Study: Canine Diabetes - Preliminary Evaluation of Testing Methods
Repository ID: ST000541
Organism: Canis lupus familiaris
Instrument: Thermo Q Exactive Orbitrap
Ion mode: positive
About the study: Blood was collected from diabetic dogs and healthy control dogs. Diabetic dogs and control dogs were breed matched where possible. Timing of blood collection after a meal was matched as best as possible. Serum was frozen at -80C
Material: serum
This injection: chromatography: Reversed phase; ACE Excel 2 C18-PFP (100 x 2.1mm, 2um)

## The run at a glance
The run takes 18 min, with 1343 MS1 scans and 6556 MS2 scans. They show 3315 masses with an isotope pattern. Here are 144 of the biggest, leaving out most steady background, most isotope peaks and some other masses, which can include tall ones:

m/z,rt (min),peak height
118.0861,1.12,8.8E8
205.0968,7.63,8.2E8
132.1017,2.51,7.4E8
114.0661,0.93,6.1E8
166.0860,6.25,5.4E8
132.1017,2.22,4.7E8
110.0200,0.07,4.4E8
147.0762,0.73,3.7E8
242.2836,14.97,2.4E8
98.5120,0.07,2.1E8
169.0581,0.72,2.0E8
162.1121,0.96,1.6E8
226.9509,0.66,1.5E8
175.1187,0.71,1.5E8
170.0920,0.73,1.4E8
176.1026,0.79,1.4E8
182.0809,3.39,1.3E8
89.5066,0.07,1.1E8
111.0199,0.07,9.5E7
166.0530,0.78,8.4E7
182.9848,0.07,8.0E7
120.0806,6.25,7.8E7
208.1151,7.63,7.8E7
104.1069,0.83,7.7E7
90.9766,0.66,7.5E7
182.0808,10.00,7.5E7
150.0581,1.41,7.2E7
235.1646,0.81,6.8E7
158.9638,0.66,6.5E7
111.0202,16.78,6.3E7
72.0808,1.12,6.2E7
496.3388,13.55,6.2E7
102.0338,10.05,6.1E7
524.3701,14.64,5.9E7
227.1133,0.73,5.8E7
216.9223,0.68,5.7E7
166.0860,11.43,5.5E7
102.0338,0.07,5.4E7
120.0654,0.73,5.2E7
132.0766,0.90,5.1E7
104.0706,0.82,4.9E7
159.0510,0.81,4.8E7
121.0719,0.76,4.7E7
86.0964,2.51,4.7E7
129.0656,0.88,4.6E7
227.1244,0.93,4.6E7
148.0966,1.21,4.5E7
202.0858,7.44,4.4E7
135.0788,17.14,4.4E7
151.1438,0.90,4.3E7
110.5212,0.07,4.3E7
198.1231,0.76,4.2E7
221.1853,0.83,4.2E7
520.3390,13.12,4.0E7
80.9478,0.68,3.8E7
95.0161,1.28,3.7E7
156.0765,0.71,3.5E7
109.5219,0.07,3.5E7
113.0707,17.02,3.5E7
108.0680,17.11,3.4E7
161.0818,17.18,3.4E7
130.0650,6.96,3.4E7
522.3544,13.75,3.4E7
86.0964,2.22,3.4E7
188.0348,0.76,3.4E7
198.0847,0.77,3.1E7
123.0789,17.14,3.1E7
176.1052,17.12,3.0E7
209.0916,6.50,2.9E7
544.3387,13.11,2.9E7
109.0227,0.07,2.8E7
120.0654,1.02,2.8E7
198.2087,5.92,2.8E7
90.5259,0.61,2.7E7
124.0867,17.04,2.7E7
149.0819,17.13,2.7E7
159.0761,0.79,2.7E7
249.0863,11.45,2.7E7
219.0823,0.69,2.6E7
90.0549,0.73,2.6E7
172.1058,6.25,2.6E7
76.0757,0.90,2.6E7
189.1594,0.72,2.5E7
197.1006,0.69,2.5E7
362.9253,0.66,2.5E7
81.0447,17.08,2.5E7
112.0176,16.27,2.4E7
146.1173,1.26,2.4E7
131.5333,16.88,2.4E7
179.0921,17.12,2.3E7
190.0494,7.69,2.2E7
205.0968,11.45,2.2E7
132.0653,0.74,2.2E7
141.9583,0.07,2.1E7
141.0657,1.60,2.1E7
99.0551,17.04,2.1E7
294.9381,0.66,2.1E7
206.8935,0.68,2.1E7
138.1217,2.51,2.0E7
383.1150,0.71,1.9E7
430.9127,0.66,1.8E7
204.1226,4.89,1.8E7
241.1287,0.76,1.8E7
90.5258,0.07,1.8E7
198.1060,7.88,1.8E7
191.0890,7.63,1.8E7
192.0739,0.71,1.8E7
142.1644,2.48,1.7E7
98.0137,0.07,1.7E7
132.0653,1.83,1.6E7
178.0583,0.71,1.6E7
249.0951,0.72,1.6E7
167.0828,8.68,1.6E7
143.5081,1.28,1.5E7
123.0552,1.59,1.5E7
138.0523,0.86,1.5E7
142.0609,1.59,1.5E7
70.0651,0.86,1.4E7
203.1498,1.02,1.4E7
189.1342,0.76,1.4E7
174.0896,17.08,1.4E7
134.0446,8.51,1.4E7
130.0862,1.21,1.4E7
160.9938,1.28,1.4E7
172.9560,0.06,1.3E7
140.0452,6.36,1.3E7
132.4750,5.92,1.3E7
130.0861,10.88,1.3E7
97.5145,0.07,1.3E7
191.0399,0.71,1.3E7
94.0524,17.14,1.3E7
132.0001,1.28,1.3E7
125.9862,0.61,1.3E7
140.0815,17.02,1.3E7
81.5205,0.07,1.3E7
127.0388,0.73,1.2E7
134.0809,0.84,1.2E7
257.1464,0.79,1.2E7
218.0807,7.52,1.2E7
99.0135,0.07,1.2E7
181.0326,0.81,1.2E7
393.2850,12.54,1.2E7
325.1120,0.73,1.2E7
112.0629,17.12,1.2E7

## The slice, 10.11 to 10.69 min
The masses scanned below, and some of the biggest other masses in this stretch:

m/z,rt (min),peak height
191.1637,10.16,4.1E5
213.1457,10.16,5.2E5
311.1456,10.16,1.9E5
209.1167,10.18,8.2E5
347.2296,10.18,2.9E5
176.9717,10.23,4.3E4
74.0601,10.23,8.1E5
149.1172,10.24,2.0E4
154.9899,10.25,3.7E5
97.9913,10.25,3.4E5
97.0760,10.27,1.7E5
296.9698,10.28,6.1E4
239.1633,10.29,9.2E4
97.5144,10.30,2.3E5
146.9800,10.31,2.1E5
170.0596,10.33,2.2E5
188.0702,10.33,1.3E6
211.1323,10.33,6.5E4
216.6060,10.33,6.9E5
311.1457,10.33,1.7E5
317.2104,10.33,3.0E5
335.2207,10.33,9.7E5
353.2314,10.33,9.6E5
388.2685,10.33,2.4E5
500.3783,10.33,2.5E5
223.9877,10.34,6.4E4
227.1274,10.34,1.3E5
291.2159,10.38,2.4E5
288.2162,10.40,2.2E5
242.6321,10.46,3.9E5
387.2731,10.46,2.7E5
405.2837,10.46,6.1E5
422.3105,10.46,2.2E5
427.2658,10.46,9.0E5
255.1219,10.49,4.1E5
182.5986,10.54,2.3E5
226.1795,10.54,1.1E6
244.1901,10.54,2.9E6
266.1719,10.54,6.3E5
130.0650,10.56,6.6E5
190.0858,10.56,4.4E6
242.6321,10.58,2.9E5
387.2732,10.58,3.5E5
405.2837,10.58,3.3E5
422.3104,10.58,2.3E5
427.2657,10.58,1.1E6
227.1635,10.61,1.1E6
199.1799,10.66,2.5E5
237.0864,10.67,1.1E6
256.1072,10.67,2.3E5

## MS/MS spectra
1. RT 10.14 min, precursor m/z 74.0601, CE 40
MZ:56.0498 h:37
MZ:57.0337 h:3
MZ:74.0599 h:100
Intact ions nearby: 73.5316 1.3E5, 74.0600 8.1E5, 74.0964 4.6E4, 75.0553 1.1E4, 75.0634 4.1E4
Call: Losses from the precursor: H2O to 56.0498. [M+H]+ of C3H7NO; best candidate, uncertain: Aminoacetone, CC(=O)CN. Estimated probability 0.52.
Ranked candidates for C3H7NO [M+H]+:
Aminoacetone, CC(=O)CN, p=52%
something else, p=48%

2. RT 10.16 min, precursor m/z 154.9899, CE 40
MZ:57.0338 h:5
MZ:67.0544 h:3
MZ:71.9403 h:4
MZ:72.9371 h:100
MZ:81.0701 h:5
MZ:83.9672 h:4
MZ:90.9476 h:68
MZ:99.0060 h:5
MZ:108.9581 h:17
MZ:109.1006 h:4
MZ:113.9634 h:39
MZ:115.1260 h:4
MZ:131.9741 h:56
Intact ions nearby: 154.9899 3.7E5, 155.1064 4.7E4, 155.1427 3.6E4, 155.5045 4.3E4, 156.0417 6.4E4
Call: Reads as inorganic or metal-containing ion. Estimated probability 0.80.

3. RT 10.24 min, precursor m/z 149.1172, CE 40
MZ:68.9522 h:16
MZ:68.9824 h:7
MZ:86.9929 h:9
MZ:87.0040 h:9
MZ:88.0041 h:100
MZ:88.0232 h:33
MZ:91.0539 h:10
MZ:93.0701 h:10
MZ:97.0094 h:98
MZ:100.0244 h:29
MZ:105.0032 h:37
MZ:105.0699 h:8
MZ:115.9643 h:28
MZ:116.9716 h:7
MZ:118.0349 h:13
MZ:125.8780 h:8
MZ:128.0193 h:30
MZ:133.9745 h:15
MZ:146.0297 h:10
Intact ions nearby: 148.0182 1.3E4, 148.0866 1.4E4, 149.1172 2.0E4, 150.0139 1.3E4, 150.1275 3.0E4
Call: No confident match or formula. The spectrum may be mixed.

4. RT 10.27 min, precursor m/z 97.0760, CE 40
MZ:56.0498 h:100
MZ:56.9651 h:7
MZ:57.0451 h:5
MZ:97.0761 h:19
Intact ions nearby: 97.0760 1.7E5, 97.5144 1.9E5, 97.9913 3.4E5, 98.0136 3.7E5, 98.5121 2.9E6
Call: Assigned ions: 57.0451 C2H5N2+, 56.0498 C3H6N+. Composition C5H9N2+; not identified further. Estimated probability 0.99.

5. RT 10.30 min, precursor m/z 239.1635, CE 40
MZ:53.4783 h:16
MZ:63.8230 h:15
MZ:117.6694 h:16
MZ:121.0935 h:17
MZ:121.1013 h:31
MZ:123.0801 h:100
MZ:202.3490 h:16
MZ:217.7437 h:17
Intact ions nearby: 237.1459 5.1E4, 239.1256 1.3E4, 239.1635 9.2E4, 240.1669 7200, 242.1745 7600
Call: Ion formula probably C14H23O3+. Estimated probability 0.88.

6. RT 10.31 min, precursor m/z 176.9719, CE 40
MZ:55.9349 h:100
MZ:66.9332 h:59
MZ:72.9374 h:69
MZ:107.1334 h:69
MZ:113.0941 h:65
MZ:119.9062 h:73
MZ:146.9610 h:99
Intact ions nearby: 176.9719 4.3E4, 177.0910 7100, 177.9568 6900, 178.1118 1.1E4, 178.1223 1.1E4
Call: Reads as inorganic or metal-containing ion. Estimated probability 0.65.

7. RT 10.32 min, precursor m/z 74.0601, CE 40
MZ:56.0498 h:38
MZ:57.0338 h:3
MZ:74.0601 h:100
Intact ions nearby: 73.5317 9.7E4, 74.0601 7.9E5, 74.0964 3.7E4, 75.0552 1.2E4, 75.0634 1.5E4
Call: Losses from the precursor: H2O to 56.0498. Peaks explained: 57.0338 C3H5O+, 56.0498 C3H6N+. [M+H]+ of C3H7NO; best candidate, uncertain: Aminoacetone, CC(=O)CN. Estimated probability 0.52.
Ranked candidates for C3H7NO [M+H]+:
Aminoacetone, CC(=O)CN, p=52%
something else, p=48%

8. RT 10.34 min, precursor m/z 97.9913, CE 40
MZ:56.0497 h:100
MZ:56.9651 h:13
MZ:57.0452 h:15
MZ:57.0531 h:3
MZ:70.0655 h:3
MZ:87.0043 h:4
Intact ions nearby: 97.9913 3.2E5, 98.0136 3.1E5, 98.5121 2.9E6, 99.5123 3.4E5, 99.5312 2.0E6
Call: Unknown. The spectrum may be mixed.

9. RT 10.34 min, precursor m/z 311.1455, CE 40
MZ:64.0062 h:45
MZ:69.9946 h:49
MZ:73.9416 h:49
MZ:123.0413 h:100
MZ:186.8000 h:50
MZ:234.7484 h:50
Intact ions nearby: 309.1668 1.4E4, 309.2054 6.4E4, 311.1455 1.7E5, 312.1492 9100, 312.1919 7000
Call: Ion formula probably C14H24NaO6+. This scan alone may not settle the call. Much of the strong signal is not assigned to this ion.

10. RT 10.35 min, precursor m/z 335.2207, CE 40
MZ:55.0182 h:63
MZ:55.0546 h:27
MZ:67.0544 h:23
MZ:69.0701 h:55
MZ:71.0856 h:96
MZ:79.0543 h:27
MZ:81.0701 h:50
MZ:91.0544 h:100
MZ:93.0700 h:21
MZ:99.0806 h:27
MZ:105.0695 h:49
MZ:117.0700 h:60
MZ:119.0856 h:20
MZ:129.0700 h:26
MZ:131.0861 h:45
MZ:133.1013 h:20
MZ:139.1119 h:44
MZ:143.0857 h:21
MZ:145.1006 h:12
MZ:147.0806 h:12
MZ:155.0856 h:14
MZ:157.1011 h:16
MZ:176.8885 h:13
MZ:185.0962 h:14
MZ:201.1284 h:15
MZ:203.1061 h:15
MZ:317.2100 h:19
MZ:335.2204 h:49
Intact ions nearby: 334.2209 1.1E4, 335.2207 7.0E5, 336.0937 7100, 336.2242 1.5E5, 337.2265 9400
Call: Composition C20H31O4+; not identified further. Estimated probability 1.00.

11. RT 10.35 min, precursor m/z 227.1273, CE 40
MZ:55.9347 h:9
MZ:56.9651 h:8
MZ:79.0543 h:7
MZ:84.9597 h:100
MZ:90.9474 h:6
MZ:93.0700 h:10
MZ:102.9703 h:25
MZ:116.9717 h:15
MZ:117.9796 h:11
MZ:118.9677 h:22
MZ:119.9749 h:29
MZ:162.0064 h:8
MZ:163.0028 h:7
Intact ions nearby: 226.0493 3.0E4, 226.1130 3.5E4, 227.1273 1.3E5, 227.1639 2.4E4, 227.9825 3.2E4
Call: Ion formula probably C12H19O4+. Another ion of the same compound would help confirm this. Much of the strong signal is not assigned to this ion.

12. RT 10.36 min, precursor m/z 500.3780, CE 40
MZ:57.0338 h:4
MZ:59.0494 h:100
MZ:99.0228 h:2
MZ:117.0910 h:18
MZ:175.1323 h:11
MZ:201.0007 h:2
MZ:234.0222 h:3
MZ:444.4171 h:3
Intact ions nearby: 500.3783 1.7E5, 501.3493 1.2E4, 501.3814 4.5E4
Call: Peaks explained: 117.0910 C6H13O2+, 59.0494 C3H7O+. Likely PPG (8), CC(O)COC(C)COC(C)COC(C)COC(C)COC(C)COC(C)COC(C)CO (C24H50O9, [M+NH4]+). Estimated probability 0.72.
Ranked candidates for C24H50O9 [M+NH4]+:
PPG (8), CC(O)COC(C)COC(C)COC(C)COC(C)COC(C)COC(C)COC(C)CO, p=72%
CC(O)COC(C)COC(C)COC(C)COCC(C)OCC(C)OCC(C)OCC(C)O, p=6%
something else, p=22%

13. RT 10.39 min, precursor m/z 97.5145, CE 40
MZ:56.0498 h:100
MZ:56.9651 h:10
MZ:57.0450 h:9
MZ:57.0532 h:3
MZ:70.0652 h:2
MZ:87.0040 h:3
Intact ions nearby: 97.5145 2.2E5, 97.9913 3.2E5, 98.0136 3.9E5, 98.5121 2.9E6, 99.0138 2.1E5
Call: No confident match or formula. The spectrum may be mixed.

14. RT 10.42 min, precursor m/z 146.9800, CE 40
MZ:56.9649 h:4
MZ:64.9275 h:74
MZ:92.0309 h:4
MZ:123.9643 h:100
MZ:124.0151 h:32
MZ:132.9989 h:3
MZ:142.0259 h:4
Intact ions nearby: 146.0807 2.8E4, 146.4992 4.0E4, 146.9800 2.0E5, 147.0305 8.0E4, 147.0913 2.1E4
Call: Reads as inorganic or metal-containing ion. This scan alone may not settle the call. Estimated probability 0.78.

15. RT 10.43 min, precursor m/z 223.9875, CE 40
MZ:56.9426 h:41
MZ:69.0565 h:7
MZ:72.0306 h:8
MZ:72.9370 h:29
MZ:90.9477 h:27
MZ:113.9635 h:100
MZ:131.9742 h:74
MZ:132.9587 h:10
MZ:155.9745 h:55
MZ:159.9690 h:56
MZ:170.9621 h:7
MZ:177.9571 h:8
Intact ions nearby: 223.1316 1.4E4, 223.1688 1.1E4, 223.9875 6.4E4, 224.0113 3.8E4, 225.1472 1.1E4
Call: Reads as inorganic or metal-containing ion. Estimated probability 0.80.

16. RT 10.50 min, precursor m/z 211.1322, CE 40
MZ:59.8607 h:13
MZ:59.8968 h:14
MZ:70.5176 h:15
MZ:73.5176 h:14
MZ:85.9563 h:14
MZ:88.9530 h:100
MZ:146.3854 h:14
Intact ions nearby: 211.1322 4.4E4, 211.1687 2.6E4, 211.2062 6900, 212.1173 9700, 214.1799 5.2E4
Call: Ion formula probably C12H19O3+. This scan alone may not settle the call. Much of the strong signal is not assigned to this ion.

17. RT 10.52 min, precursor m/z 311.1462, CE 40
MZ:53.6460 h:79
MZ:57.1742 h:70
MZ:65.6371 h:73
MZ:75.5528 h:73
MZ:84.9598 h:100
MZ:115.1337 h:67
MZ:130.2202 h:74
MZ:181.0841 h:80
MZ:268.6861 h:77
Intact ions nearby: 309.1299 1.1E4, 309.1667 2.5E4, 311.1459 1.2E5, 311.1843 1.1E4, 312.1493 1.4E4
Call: Ion formula probably C14H24NaO6+. This scan alone may not settle the call. Much of the strong signal is not assigned to this ion.

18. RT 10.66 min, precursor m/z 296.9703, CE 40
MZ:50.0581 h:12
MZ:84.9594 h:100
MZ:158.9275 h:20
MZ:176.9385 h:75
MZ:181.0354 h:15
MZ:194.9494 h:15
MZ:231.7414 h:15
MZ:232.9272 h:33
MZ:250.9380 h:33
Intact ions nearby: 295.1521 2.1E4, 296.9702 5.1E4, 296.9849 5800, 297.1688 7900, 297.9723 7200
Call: Reads as inorganic or metal-containing ion. Estimated probability 0.80.

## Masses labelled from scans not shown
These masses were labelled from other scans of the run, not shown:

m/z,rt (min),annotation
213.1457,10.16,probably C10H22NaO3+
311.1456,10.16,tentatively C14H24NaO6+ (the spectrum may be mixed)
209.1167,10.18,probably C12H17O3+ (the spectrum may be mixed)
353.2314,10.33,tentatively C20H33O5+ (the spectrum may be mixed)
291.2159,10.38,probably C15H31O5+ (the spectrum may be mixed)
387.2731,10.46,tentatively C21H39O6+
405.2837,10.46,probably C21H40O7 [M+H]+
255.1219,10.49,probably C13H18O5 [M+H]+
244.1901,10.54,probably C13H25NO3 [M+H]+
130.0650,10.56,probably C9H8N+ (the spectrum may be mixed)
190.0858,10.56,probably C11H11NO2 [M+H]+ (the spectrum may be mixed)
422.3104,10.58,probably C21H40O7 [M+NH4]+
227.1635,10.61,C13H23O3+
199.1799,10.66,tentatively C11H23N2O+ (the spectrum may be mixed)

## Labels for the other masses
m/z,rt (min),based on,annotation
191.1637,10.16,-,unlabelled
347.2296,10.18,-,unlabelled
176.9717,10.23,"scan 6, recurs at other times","probably an inorganic or metal-containing ion (perhaps background, or a peak's tail)"
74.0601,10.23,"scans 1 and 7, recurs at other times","tentatively Aminoacetone, C3H7NO [M+H]+ (perhaps background, or a peak's tail)"
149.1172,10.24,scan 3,unlabelled
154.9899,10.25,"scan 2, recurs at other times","probably an inorganic or metal-containing ion (perhaps background, or a peak's tail)"
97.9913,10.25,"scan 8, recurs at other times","unlabelled (perhaps background, or a peak's tail)"
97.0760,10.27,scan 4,C5H9N2+
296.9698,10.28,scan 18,probably an inorganic or metal-containing ion
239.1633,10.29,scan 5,tentatively C14H23O3+
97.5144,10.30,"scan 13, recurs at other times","unlabelled (perhaps background, or a peak's tail)"
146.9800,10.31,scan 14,probably an inorganic or metal-containing ion
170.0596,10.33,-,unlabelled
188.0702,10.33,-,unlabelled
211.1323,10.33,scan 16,tentatively C12H19O3+ (the spectrum may be mixed)
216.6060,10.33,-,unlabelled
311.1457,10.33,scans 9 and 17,tentatively C14H24NaO6+ (the spectrum may be mixed)
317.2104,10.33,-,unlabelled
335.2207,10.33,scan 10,C20H31O4+
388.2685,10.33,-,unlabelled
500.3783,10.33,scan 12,"likely PPG (8), C24H50O9 [M+NH4]+, usually a lab contaminant"
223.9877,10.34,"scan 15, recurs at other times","probably an inorganic or metal-containing ion (perhaps background, or a peak's tail)"
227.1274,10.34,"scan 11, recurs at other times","tentatively C12H19O4+ (the spectrum may be mixed) (perhaps background, or a peak's tail)"
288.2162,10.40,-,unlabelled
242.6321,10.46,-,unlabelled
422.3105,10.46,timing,probably [M+NH4]+ of the molecule that gives 405.2837 (C21H40O7)
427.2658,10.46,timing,probably [M+Na]+ of the molecule that gives 405.2837 (C21H40O7)
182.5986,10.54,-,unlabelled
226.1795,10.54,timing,probably [M+H-H2O]+ of the molecule that gives 244.1901 (C13H25NO3)
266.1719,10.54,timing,probably [M+Na]+ of the molecule that gives 244.1901 (C13H25NO3)
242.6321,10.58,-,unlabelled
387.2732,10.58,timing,probably [M+H-H2O]+ of the molecule that gives 422.3104 (C21H40O7)
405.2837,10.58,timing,probably [M+H]+ of the molecule that gives 422.3104 (C21H40O7)
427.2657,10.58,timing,probably [M+Na]+ of the molecule that gives 422.3104 (C21H40O7)
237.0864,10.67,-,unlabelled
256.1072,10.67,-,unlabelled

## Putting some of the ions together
- At 10.46 min, 3 masses probably come from one molecule, C21H40O7: 405.2837 [M+H]+, 427.2658 [M+Na]+ and 422.3105 [M+NH4]+.
- At 10.54 min, 3 masses probably come from one molecule, C13H25NO3: 244.1901 [M+H]+, 266.1719 [M+Na]+ and 226.1795 [M+H-H2O]+.
- At 10.58 min, 4 masses probably come from one molecule, C21H40O7: 422.3104 [M+NH4]+, 405.2837 [M+H]+, 427.2657 [M+Na]+ and 387.2732 [M+H-H2O]+.